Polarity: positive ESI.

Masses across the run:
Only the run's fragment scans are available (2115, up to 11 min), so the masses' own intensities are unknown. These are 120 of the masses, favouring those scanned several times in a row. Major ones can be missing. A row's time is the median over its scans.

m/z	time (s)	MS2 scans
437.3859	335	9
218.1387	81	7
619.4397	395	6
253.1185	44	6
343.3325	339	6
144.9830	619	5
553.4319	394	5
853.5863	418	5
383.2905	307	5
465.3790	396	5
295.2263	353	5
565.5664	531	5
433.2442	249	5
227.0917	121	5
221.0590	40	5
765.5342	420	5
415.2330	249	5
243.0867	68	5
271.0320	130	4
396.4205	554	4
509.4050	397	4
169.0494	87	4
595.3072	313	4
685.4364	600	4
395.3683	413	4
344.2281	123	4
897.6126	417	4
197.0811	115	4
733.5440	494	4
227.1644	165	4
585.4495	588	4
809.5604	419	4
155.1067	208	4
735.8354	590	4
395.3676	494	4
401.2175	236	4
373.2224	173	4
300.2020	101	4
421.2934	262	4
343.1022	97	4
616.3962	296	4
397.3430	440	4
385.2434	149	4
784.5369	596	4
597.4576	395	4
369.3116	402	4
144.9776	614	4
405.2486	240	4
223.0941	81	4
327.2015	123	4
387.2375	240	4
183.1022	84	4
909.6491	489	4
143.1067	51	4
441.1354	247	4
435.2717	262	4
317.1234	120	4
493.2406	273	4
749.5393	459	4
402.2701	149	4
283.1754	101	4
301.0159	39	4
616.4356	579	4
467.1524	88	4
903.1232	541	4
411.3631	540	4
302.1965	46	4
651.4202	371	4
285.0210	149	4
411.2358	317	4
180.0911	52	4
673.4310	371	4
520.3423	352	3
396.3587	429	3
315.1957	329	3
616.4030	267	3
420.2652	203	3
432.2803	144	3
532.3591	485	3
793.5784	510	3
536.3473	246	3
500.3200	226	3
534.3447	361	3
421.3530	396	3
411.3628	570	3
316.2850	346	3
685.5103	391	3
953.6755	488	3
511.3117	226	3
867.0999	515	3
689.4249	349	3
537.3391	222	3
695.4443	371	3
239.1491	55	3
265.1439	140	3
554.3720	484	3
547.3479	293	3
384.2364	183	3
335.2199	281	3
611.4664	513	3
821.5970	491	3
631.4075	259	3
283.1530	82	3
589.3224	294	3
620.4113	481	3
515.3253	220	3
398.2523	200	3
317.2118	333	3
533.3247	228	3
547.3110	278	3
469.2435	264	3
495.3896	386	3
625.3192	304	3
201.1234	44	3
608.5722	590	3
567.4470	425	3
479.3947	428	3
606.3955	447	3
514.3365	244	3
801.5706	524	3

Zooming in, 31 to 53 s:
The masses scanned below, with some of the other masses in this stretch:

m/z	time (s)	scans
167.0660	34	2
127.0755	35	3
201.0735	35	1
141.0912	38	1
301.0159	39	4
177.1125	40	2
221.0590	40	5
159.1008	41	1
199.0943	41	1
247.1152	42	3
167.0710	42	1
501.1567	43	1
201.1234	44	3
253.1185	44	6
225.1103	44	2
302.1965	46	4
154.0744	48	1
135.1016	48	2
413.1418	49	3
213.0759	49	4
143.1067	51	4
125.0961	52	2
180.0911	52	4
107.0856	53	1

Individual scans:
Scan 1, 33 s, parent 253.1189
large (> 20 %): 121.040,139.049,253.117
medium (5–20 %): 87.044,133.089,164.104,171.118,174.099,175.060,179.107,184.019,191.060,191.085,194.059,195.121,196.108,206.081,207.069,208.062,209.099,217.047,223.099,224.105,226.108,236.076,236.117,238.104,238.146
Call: Best ion formula, uncertain: C12H17N2O4+. This scan alone may not settle the call.

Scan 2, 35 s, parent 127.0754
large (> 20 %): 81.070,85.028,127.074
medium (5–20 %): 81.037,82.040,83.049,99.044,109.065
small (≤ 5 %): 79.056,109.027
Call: Likely formula C7H10O2 ([M+H]+, ion C7H11O2+). Confidence 0.78.
Possible structures for C7H10O2 [M+H]+ (probability): 0.09 2-oxohept-3-enal, CCCC=CC(=O)C=O | 0.06 5-propylfuran-3-one, CCCC1=CC(=O)CO1 | 0.04 2-propylbut-2-enedial, CCCC(C=O)=CC=O | 0.04 4-oxohept-2-enal, CCCC(=O)C=CC=O | 0.77 other
Annotated peaks: 81.070 C6H9+ loss of CH2O2 | 83.049 C5H7O+ loss of C2H4O | 85.028 C4H5O2+ loss of C3H6 | 99.044 C5H7O2+ loss of C2H4 | 109.065 C7H9O+ loss of H2O | 127.074 C7H11O2+ (precursor)

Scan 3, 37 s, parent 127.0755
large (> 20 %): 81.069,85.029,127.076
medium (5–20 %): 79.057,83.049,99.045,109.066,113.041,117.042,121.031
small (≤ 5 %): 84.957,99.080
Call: Composition C7H11O2+; not identified further. This scan alone may not settle the call. Confidence 0.98.
Annotated peaks: 83.049 C5H7O+ loss of C2H4O | 85.029 C4H5O2+ loss of C3H6 | 99.045 C5H7O2+ loss of C2H4 | 99.080 C6H11O+ loss of CO | 109.066 C7H9O+ loss of H2O | 127.076 C7H11O2+ (precursor)

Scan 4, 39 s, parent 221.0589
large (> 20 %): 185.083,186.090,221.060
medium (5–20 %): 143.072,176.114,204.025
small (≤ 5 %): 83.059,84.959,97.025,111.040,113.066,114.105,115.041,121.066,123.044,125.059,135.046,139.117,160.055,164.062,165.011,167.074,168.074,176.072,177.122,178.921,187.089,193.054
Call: Likely formula C10H9ClN4 ([M+H]+, ion C10H10ClN4+). Confidence 0.81.
Annotated peaks: 185.083 C10H9N4+ loss of HCl | 186.090 C10H10N4+• | 221.060 C10H10ClN4+ (precursor)

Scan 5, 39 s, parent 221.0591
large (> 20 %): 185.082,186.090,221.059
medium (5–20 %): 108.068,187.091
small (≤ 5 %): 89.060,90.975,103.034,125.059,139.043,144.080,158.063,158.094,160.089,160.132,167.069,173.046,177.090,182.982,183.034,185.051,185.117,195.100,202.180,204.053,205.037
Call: Likely formula C10H9ClN4 ([M+H]+, ion C10H10ClN4+). This scan alone may not settle the call. Confidence 0.91.
Possible structures for C10H9ClN4 [M+H]+ (probability): 0.26 4-N-(6-chloropyridazin-3-yl)benzene-1,4-diamine, Nc1ccc(Nc2ccc(Cl)nn2)cc1 | 0.04 4-N-(5-chloropyrimidin-2-yl)benzene-1,4-diamine, Nc1ccc(Nc2ncc(Cl)cn2)cc1 | 0.03 Nc1ccc(Nc2nccc(Cl)n2)cc1 (in silico) | 0.67 other
Annotated peaks: 108.068 C6H8N2+• | 185.082 C10H9N4+ loss of HCl | 186.090 C10H10N4+• | 221.059 C10H10ClN4+ (precursor)

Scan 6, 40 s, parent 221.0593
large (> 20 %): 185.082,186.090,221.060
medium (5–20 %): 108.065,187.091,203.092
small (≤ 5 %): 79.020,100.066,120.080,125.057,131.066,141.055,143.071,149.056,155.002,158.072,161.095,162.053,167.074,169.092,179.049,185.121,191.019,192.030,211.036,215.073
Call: Likely formula C10H9ClN4 ([M+H]+, ion C10H10ClN4+). This scan alone may not settle the call. Confidence 0.92.
Annotated peaks: 158.072 C9H8N3+ loss of CH2ClN | 185.082 C10H9N4+ loss of HCl | 186.090 C10H10N4+• | 221.060 C10H10ClN4+ (precursor)

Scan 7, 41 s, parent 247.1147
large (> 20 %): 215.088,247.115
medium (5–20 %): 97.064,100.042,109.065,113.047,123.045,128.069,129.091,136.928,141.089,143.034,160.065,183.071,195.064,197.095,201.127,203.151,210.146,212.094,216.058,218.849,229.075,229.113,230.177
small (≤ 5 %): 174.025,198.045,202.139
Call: Neutral losses: CH4O to 215.088. Low-mass fragments fit 109.065 C7H9O+, 97.064 C6H9O+. No formula scored well. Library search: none.

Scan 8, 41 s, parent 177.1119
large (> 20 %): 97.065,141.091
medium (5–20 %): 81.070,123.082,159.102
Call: Likely formula C8H16O4 ([M+H]+, ion C8H17O4+). This scan alone may not settle the call. Confidence 0.91.
Possible structures for C8H16O4 [M+H]+ (probability): 0.07 CC(O)C1(O)CCC(O)OC1C (in silico) | 0.04 2,3-Dihydropyrenophorolic acid, CC(O)CCC(O)CCC(=O)O | 0.89 other
Annotated peaks: 81.070 C6H9+ | 97.065 C6H9O+ | 141.091 C8H13O2+ loss of 2 H2O | 159.102 C8H15O3+ loss of H2O

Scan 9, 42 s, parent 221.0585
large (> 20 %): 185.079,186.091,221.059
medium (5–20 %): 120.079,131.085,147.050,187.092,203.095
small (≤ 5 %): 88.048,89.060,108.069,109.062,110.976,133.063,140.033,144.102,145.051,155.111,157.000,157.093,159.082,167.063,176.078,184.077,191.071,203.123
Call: Composition C10H10ClN4+; not identified further. This scan alone may not settle the call.

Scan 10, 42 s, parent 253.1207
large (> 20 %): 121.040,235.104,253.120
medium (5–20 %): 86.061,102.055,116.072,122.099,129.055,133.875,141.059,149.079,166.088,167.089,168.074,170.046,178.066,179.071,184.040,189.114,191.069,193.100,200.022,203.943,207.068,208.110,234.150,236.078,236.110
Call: Neutral losses: C2H4O2 to 193.100. Low-mass fragments fit 102.055 C4H8NO2+. No formula scored well. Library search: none.

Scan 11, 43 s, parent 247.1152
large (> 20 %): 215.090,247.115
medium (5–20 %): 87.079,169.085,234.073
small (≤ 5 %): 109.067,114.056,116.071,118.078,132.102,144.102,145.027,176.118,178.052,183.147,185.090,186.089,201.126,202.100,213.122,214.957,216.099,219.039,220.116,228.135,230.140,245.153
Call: Neutral losses: CH4O to 215.090. Low-mass fragments fit 144.102 C7H14NO2+. No formula scored well. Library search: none.

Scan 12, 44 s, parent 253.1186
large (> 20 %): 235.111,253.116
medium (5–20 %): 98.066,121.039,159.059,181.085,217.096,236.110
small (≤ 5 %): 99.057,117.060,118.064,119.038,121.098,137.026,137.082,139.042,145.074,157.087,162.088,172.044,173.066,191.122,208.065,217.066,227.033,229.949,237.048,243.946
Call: Neutral losses: 2 H2O to 217.096. Low-mass fragments fit 137.082 C6H9N4+. No formula scored well. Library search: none.

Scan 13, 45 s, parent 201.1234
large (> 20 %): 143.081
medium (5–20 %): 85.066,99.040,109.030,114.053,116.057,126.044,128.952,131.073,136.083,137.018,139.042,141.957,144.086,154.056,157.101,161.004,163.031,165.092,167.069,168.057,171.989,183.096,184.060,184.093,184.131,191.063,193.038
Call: Best ion formula, uncertain: C9H17N2O3+. Confidence 0.83.
Annotated peaks: 143.081 C6H11N2O2+ loss of C3H6O

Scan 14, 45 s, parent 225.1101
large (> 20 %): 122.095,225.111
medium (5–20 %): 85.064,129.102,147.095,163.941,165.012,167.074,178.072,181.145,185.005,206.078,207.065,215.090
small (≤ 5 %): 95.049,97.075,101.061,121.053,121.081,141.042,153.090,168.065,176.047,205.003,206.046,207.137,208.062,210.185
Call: Low-mass fragments fit 129.102 C6H13N2O+. No formula scored well. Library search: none.

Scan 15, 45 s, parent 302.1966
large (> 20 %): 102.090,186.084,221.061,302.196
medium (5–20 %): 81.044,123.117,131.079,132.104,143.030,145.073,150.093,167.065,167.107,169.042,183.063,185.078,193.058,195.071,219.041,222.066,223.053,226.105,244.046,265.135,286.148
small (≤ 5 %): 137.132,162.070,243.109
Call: Composition C15H28NO5+; not identified further. This scan alone may not settle the call.

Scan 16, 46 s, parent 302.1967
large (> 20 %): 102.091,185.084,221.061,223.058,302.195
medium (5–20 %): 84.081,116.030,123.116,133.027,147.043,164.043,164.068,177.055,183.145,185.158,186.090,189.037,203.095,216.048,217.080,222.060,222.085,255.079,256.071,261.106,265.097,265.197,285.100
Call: Composition C15H28NO5+; not identified further. This scan alone may not settle the call.

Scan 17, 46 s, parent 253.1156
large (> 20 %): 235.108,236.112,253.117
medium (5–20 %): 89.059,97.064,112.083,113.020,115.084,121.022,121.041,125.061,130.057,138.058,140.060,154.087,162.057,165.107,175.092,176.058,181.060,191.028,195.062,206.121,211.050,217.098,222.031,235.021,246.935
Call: Low-mass fragments fit 154.087 C8H12NO2+, 97.064 C6H9O+. No formula scored well. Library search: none.

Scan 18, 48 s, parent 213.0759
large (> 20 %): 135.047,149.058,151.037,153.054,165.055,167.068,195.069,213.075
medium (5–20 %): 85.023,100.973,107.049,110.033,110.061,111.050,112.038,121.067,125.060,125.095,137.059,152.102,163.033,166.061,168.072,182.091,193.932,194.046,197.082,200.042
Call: Composition C10H13O5+; not identified further.

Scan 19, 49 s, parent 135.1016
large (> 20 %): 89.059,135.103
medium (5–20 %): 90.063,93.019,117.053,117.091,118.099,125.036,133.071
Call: Tentatively 2-(2-Ethoxyethoxy)ethanol, CCOCCOCCO (C6H14O3, [M+H]+). Confidence 0.60.
Possible structures for C6H14O3 [M+H]+ (probability): 0.60 2-(2-Ethoxyethoxy)ethanol, CCOCCOCCO | 0.40 other
Annotated peaks: 89.059 C4H9O2+ loss of C2H6O | 117.091 C6H13O2+ loss of H2O | 135.103 C6H15O3+ (precursor)

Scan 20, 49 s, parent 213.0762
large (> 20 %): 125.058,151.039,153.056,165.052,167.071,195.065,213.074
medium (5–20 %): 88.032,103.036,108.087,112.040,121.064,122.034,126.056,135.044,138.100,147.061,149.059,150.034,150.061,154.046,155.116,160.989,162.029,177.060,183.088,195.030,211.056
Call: Neutral losses: H2O to 195.065, CH2O2 to 167.071, C2H4O2 to 153.056. Low-mass fragments fit 167.071 C9H11O3+, 151.039 C8H7O3+. No formula scored well. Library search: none.

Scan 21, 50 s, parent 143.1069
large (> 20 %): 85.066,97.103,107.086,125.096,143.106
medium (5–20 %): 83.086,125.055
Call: Likely formula C8H14O2 ([M+H]+, ion C8H15O2+). This scan alone may not settle the call. Confidence 0.74.
Annotated peaks: 83.086 C6H11+ loss of C2H4O2 | 85.066 C5H9O+ loss of C3H6O | 107.086 C8H11+ loss of 2 H2O | 125.096 C8H13O+ loss of H2O | 143.106 C8H15O2+ (precursor)

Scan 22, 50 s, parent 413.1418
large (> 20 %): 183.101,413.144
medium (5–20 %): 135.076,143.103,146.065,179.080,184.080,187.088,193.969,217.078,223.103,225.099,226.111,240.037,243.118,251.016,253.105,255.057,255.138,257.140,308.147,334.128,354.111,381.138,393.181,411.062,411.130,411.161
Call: No formula scored well. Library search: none.

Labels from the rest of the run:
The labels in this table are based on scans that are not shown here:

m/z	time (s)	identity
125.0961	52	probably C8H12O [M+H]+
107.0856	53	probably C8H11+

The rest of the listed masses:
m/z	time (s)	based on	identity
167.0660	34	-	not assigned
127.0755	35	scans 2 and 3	probably C7H10O2 [M+H]+
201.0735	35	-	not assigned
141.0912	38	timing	probably [M+H-2H2O]+ of the molecule that gives 177.1125 (C8H16O4)
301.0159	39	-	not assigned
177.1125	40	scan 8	probably C8H16O4 [M+H]+
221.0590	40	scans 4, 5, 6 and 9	probably C10H9ClN4 [M+H]+
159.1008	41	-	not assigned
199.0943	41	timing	probably [M+Na]+ of the molecule that gives 177.1125 (C8H16O4)
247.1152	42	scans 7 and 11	not assigned
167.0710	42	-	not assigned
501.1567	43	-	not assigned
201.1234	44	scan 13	tentatively C9H17N2O3+
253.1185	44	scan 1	tentatively C12H17N2O4+
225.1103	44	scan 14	not assigned
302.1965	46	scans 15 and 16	probably C15H28NO5+
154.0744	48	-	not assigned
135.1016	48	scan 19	tentatively 2-(2-Ethoxyethoxy)ethanol, C6H14O3 [M+H]+, usually a lab contaminant
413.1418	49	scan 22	not assigned
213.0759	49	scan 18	probably C10H13O5+
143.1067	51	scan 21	probably C8H14O2 [M+H]+
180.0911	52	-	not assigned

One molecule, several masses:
- At 40 s, 3 masses probably come from one molecule, C8H16O4: 177.1125 [M+H]+, 199.0943 [M+Na]+ and 141.0912 [M+H-2H2O]+.